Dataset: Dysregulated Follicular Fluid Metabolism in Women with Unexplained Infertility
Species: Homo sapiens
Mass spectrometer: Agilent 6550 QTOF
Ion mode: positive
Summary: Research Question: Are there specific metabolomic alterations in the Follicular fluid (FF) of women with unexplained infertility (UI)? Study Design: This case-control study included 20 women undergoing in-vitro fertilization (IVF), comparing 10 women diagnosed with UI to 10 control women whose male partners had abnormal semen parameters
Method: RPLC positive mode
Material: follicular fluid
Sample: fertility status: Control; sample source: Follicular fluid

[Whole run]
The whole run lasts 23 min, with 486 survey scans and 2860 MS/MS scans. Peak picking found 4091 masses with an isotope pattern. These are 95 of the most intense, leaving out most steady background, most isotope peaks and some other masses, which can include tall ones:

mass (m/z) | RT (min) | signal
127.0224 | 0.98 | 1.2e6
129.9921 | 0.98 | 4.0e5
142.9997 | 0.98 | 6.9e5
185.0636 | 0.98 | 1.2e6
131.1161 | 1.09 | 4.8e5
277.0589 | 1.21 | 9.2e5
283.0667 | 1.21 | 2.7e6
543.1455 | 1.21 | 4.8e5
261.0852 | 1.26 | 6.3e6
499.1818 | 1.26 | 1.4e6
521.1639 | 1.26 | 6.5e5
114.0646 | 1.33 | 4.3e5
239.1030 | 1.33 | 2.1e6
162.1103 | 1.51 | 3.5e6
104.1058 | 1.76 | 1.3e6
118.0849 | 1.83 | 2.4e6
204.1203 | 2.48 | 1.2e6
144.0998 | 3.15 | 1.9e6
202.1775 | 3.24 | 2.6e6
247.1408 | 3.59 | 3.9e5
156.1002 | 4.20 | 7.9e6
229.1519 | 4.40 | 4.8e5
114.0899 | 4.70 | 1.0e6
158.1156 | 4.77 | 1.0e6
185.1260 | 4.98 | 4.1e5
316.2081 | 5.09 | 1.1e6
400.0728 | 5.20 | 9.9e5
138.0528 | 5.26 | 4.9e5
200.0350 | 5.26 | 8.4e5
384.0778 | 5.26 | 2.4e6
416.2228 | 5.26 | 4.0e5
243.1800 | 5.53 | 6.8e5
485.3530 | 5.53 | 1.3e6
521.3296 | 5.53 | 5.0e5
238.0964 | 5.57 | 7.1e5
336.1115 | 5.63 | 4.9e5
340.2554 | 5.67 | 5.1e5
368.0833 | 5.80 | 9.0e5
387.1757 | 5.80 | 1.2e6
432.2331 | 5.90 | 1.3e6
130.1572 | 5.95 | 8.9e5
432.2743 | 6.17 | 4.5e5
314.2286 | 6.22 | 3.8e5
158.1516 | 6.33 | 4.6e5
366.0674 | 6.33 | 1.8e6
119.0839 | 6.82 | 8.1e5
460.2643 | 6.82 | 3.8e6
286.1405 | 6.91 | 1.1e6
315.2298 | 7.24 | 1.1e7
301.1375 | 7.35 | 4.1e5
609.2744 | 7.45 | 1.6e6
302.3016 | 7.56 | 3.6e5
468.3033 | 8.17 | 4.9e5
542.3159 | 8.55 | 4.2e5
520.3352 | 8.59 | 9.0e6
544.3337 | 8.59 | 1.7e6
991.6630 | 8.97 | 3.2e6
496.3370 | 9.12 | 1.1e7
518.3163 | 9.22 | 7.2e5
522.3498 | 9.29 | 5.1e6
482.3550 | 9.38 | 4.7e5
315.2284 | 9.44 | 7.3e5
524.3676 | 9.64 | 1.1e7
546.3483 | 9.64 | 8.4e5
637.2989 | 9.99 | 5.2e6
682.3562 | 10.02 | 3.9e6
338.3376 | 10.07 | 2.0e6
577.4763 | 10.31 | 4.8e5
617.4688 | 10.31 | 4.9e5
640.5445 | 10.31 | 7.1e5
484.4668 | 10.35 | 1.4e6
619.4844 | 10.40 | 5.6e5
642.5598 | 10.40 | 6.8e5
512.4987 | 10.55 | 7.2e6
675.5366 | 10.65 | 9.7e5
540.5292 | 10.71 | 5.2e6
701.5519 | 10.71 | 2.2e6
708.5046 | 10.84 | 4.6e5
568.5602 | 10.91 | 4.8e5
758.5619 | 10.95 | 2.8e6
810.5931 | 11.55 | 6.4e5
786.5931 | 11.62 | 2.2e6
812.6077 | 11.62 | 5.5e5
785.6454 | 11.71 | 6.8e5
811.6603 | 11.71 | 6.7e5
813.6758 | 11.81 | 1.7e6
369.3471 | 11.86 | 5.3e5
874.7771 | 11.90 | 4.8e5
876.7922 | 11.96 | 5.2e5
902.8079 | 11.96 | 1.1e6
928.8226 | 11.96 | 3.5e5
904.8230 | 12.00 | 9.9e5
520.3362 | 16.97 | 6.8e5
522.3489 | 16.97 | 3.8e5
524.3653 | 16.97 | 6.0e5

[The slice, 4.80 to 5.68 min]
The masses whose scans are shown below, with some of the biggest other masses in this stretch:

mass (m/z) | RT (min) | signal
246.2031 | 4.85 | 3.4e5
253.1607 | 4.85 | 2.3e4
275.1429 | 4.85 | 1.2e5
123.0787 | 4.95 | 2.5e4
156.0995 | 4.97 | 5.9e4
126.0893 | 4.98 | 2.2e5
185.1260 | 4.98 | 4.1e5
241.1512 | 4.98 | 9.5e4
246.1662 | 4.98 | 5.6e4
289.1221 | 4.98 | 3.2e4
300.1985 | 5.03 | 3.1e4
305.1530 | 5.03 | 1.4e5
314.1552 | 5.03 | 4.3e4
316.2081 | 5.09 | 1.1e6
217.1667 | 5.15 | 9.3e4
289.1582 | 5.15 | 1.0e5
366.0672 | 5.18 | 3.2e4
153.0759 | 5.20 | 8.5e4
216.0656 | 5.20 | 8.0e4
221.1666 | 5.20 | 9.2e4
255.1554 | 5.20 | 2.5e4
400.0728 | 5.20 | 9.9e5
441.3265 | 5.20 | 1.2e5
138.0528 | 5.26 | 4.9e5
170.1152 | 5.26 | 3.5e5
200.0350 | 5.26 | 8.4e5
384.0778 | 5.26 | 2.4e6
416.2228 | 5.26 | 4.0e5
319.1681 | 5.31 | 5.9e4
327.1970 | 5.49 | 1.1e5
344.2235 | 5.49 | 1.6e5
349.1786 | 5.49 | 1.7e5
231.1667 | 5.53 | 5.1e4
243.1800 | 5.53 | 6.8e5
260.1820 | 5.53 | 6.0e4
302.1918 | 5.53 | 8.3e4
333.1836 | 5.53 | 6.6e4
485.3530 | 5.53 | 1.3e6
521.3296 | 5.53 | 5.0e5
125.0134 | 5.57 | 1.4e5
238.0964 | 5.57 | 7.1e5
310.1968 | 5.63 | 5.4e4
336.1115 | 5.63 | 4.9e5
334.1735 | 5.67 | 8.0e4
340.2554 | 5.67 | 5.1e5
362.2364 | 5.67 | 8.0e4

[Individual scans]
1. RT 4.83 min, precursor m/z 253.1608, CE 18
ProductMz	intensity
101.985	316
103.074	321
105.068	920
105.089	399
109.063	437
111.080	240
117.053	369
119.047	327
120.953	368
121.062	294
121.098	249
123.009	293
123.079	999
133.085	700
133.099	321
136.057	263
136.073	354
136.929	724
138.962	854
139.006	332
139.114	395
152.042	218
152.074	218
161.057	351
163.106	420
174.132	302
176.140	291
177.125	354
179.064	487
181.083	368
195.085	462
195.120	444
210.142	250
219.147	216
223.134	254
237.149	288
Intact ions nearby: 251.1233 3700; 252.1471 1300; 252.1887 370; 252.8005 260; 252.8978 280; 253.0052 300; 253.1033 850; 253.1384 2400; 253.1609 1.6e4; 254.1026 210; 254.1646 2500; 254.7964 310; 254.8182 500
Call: By mass alone: 111.080 C7H11O+.

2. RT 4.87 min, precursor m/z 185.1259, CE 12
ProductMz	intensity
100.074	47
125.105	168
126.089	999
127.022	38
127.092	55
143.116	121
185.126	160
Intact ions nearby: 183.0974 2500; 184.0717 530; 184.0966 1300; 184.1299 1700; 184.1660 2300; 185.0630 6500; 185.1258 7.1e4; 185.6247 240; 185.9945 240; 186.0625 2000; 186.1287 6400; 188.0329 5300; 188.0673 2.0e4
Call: Composition C9H17N2O2+; not identified further. A better scan would help confirm this. Some main peaks are unassigned, so the spectrum may be mixed.

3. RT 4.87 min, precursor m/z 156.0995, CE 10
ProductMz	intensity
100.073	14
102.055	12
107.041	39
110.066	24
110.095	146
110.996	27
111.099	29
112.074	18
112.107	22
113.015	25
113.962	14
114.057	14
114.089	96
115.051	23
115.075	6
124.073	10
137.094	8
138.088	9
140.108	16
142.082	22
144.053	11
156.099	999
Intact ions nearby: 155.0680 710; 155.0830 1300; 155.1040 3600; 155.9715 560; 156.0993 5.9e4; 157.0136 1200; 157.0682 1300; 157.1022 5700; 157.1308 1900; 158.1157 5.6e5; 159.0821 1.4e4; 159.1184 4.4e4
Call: Neutral losses: C2H2O to 114.089, CH2O2 to 110.095. By mass alone: 110.095 C7H12N+.

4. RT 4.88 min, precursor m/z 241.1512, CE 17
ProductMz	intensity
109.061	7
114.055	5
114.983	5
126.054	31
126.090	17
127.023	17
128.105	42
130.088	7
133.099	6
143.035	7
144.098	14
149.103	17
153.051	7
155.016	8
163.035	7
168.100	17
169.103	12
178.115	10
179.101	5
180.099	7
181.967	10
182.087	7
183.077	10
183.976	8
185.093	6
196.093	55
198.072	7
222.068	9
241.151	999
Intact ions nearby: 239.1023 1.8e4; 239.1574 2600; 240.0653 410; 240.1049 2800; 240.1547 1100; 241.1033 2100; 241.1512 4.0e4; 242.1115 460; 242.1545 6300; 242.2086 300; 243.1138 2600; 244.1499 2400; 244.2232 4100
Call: Neutral losses: C2H7N to 196.093.

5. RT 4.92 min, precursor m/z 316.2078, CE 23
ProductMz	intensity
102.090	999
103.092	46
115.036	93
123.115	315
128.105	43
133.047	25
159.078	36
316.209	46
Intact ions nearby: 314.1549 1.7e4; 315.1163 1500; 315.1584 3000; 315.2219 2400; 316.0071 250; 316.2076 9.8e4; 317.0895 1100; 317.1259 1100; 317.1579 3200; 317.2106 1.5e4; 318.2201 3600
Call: Tentative composition C16H30NO5+. A better scan would help confirm this.
Peak formulas, by exact mass:
- 316.209 = precursor
- 128.105 = C7H14NO+
- 102.090 = C5H12NO+

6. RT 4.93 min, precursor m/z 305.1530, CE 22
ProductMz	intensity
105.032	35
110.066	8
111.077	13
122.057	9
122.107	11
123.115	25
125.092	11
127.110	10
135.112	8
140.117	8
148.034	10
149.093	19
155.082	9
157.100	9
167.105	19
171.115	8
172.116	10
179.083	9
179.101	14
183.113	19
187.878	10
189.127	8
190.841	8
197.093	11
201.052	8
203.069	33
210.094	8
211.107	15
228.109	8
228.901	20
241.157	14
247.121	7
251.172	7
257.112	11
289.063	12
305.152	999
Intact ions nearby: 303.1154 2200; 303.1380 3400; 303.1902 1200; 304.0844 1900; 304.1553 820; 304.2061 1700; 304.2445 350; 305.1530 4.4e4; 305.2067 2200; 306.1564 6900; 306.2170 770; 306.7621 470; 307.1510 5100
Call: Neutral losses: C6H12O6 to 125.092. By mass alone: 171.115 C13H15+, 157.100 C12H13+, 140.117 C7H14N3+, 123.115 C9H15+.

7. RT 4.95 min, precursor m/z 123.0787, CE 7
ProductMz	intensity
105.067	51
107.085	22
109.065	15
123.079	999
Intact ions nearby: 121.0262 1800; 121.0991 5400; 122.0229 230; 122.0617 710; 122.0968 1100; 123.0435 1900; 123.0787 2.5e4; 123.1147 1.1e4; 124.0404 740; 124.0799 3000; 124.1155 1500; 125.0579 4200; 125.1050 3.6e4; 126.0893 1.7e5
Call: Composition C8H11O+; not identified further. A better scan would help confirm this.

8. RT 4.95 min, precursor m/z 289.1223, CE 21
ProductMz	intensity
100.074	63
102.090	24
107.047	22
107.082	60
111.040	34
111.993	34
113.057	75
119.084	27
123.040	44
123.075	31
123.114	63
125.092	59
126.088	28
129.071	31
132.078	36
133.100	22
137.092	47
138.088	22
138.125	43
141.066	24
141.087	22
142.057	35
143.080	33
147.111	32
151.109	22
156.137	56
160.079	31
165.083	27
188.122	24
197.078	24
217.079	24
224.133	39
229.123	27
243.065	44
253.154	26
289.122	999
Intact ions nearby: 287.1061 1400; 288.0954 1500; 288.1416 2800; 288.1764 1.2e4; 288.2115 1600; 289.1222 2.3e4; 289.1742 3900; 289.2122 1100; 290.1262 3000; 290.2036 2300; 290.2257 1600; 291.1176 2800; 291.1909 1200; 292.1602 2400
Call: By mass alone: 133.100 C10H13+, 119.084 C9H11+.

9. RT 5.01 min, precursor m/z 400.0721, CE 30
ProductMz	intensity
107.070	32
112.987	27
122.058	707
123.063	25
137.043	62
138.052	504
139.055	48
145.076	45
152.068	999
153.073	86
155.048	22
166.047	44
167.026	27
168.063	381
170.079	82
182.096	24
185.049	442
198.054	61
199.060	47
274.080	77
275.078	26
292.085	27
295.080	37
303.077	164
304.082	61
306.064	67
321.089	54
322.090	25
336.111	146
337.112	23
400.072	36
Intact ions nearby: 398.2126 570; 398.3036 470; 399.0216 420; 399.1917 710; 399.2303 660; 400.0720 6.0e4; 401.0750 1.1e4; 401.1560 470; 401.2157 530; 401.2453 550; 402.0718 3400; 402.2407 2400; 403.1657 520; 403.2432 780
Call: Composition C16H16F2N3O5S+; not identified further.

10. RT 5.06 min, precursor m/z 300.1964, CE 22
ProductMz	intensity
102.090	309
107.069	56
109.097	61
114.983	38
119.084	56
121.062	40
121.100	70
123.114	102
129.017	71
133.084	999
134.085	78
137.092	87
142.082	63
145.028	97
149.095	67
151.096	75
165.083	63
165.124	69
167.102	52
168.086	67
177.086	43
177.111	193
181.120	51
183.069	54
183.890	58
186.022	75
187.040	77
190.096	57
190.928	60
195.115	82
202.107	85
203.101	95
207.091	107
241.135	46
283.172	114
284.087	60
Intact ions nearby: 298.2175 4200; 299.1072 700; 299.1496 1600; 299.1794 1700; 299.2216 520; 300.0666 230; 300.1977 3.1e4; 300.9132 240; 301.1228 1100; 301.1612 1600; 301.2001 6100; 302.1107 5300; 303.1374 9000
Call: By mass alone: 121.100 C9H13+.

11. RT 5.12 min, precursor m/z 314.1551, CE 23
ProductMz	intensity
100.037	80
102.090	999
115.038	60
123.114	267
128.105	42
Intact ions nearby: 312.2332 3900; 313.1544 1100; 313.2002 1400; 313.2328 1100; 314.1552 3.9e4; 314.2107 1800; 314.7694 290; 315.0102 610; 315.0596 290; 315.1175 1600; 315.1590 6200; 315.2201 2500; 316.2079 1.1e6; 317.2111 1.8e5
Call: Tentative composition C13H25NNaO6+. This ion alone may not settle the call.
Peak formulas, by exact mass:
- 128.105 = C7H14NO+
- 115.038 = C5H7O3+
- 102.090 = C5H12NO+

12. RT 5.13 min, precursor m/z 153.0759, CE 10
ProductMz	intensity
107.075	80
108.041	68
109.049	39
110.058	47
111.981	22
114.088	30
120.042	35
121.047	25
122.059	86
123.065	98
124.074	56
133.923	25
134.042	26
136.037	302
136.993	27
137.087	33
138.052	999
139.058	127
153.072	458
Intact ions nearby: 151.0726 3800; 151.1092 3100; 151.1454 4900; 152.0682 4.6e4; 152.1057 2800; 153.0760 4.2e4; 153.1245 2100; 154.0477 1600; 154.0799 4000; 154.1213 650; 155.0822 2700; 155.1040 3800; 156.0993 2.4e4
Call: Tentative formulas, best first: C6H9N4O+, score 0.36.

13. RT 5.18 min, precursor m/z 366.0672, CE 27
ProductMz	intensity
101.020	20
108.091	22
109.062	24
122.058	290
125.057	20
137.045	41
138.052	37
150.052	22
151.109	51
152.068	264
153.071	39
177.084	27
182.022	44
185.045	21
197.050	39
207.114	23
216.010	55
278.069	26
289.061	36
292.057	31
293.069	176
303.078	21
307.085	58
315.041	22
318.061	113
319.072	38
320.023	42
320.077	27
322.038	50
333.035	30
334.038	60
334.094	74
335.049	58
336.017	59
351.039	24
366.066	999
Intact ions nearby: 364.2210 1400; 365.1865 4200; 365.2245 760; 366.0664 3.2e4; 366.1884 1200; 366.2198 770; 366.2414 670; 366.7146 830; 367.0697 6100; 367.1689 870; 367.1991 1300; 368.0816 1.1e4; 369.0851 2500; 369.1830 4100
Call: Unknown.

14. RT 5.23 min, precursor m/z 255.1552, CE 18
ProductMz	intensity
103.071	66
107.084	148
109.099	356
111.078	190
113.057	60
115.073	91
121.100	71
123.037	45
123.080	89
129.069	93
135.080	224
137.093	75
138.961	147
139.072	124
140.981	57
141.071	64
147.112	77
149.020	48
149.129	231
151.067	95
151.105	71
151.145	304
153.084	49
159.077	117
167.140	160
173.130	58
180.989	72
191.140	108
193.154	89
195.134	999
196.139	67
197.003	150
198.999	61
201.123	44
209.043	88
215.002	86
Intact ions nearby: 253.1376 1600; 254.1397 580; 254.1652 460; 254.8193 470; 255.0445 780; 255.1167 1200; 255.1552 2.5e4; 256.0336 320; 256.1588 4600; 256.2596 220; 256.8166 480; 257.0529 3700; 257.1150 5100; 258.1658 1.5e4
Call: Neutral losses: C2H4O2 to 195.134, CH2O2 + H2O to 191.140, C6H10O4 to 109.099.

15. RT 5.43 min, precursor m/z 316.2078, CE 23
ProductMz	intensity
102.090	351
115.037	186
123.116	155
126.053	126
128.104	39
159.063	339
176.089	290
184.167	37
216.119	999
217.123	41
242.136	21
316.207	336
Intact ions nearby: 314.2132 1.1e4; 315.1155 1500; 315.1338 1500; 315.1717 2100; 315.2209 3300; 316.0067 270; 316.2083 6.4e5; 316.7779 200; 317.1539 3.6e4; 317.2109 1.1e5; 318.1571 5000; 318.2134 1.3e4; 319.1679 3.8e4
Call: Tentative composition C16H30NO5+. A better scan would help confirm this.

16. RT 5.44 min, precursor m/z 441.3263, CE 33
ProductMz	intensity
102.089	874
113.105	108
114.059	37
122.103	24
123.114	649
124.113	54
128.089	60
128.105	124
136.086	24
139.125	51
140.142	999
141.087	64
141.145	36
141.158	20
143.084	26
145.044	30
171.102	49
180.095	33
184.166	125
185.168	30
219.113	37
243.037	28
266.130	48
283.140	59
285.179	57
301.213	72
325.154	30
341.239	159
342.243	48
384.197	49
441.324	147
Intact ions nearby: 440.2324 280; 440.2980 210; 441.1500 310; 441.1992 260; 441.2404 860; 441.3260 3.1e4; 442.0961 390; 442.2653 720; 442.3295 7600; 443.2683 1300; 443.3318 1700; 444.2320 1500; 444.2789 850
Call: Tentative composition C24H45N2O5+. A better scan would help confirm this.

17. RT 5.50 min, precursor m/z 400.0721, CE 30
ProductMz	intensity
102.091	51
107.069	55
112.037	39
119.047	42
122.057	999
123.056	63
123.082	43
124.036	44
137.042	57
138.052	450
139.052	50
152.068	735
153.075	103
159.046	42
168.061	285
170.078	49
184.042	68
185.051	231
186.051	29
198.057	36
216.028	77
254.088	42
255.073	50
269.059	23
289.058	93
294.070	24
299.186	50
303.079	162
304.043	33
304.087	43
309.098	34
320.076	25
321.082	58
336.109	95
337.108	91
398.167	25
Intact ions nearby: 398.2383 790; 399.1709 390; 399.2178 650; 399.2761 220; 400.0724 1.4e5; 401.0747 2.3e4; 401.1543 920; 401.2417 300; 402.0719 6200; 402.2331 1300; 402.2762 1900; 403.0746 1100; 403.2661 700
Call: Composition C16H16F2N3O5S+; not identified further.

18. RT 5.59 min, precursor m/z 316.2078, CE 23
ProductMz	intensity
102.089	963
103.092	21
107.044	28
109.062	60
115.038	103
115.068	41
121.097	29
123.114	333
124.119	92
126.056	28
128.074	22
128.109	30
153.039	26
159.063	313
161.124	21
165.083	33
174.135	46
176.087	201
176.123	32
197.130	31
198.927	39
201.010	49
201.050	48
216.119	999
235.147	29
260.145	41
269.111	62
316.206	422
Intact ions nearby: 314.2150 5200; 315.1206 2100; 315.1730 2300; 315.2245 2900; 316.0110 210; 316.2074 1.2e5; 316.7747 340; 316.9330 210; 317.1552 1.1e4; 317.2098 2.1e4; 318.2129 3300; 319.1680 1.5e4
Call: Tentative composition C16H30NO5+. A better scan would help confirm this.

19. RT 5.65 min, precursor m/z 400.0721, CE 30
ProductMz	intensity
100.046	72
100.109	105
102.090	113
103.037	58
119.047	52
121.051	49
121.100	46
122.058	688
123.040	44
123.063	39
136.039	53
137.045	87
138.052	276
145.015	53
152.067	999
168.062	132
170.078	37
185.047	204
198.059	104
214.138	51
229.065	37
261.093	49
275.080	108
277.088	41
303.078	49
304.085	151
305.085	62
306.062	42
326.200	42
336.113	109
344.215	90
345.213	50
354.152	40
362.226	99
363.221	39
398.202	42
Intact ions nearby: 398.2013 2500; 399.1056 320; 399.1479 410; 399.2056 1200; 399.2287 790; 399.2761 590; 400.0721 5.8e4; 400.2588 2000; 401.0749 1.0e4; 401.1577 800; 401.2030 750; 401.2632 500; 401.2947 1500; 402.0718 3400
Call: Tentatively COc1ccnc(CS(=O)(=O)c2nc3ccc(OC(F)F)cc3[nH]2)c1OC (C16H15F2N3O5S, [M+H]+).
Ranked candidates for C16H15F2N3O5S [M+H]+:
- COc1ccnc(CS(=O)(=O)c2nc3ccc(OC(F)F)cc3[nH]2)c1OC (55%)
- not listed (45%)
Peak formulas, by exact mass:
- 336.113 = C16H16F2N3O3+
- 198.059 = C9H8F2N2O+•
- 121.100 = C9H13+
- 102.090 = C5H12NO+

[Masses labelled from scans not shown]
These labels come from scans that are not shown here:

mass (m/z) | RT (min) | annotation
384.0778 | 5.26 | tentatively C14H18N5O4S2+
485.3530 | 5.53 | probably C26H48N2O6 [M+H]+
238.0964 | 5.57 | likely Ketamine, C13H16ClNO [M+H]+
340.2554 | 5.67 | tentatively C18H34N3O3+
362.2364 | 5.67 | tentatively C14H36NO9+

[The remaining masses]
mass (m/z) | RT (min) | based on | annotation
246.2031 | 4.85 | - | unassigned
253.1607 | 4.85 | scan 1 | unassigned
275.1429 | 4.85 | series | likely an ethoxylated polymer, in a series with steps of C2H4O
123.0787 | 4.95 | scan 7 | probably C8H11O+
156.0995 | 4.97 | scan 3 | unassigned
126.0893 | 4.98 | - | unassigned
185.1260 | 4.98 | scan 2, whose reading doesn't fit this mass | unassigned
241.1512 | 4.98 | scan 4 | unassigned
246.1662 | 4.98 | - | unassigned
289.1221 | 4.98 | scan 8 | unassigned
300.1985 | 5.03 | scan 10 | unassigned
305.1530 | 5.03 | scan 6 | unassigned
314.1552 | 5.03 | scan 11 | tentatively C13H25NNaO6+
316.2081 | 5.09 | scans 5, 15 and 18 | tentatively C16H30NO5+
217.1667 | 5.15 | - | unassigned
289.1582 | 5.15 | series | likely an ethoxylated polymer, in a series with steps of C2H4O
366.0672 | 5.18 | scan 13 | unassigned
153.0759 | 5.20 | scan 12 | unassigned
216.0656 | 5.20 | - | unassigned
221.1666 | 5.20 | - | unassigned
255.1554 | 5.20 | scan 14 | unassigned
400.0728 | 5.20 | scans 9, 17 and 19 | tentatively COc1ccnc(CS(=O)(=O)c2nc3ccc(OC(F)F)cc3[nH]2)c1OC, C16H15F2N3O5S [M+H]+
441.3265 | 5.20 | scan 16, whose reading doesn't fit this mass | unassigned
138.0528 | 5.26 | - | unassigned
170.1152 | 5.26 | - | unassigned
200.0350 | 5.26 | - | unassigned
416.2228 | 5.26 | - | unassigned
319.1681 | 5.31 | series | likely an ethoxylated polymer, in a series with steps of C2H4O
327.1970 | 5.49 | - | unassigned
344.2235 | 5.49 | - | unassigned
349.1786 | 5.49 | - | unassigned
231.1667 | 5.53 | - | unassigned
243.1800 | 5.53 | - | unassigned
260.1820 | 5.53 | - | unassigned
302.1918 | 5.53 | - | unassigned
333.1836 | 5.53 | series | likely an ethoxylated polymer, in a series with steps of C2H4O
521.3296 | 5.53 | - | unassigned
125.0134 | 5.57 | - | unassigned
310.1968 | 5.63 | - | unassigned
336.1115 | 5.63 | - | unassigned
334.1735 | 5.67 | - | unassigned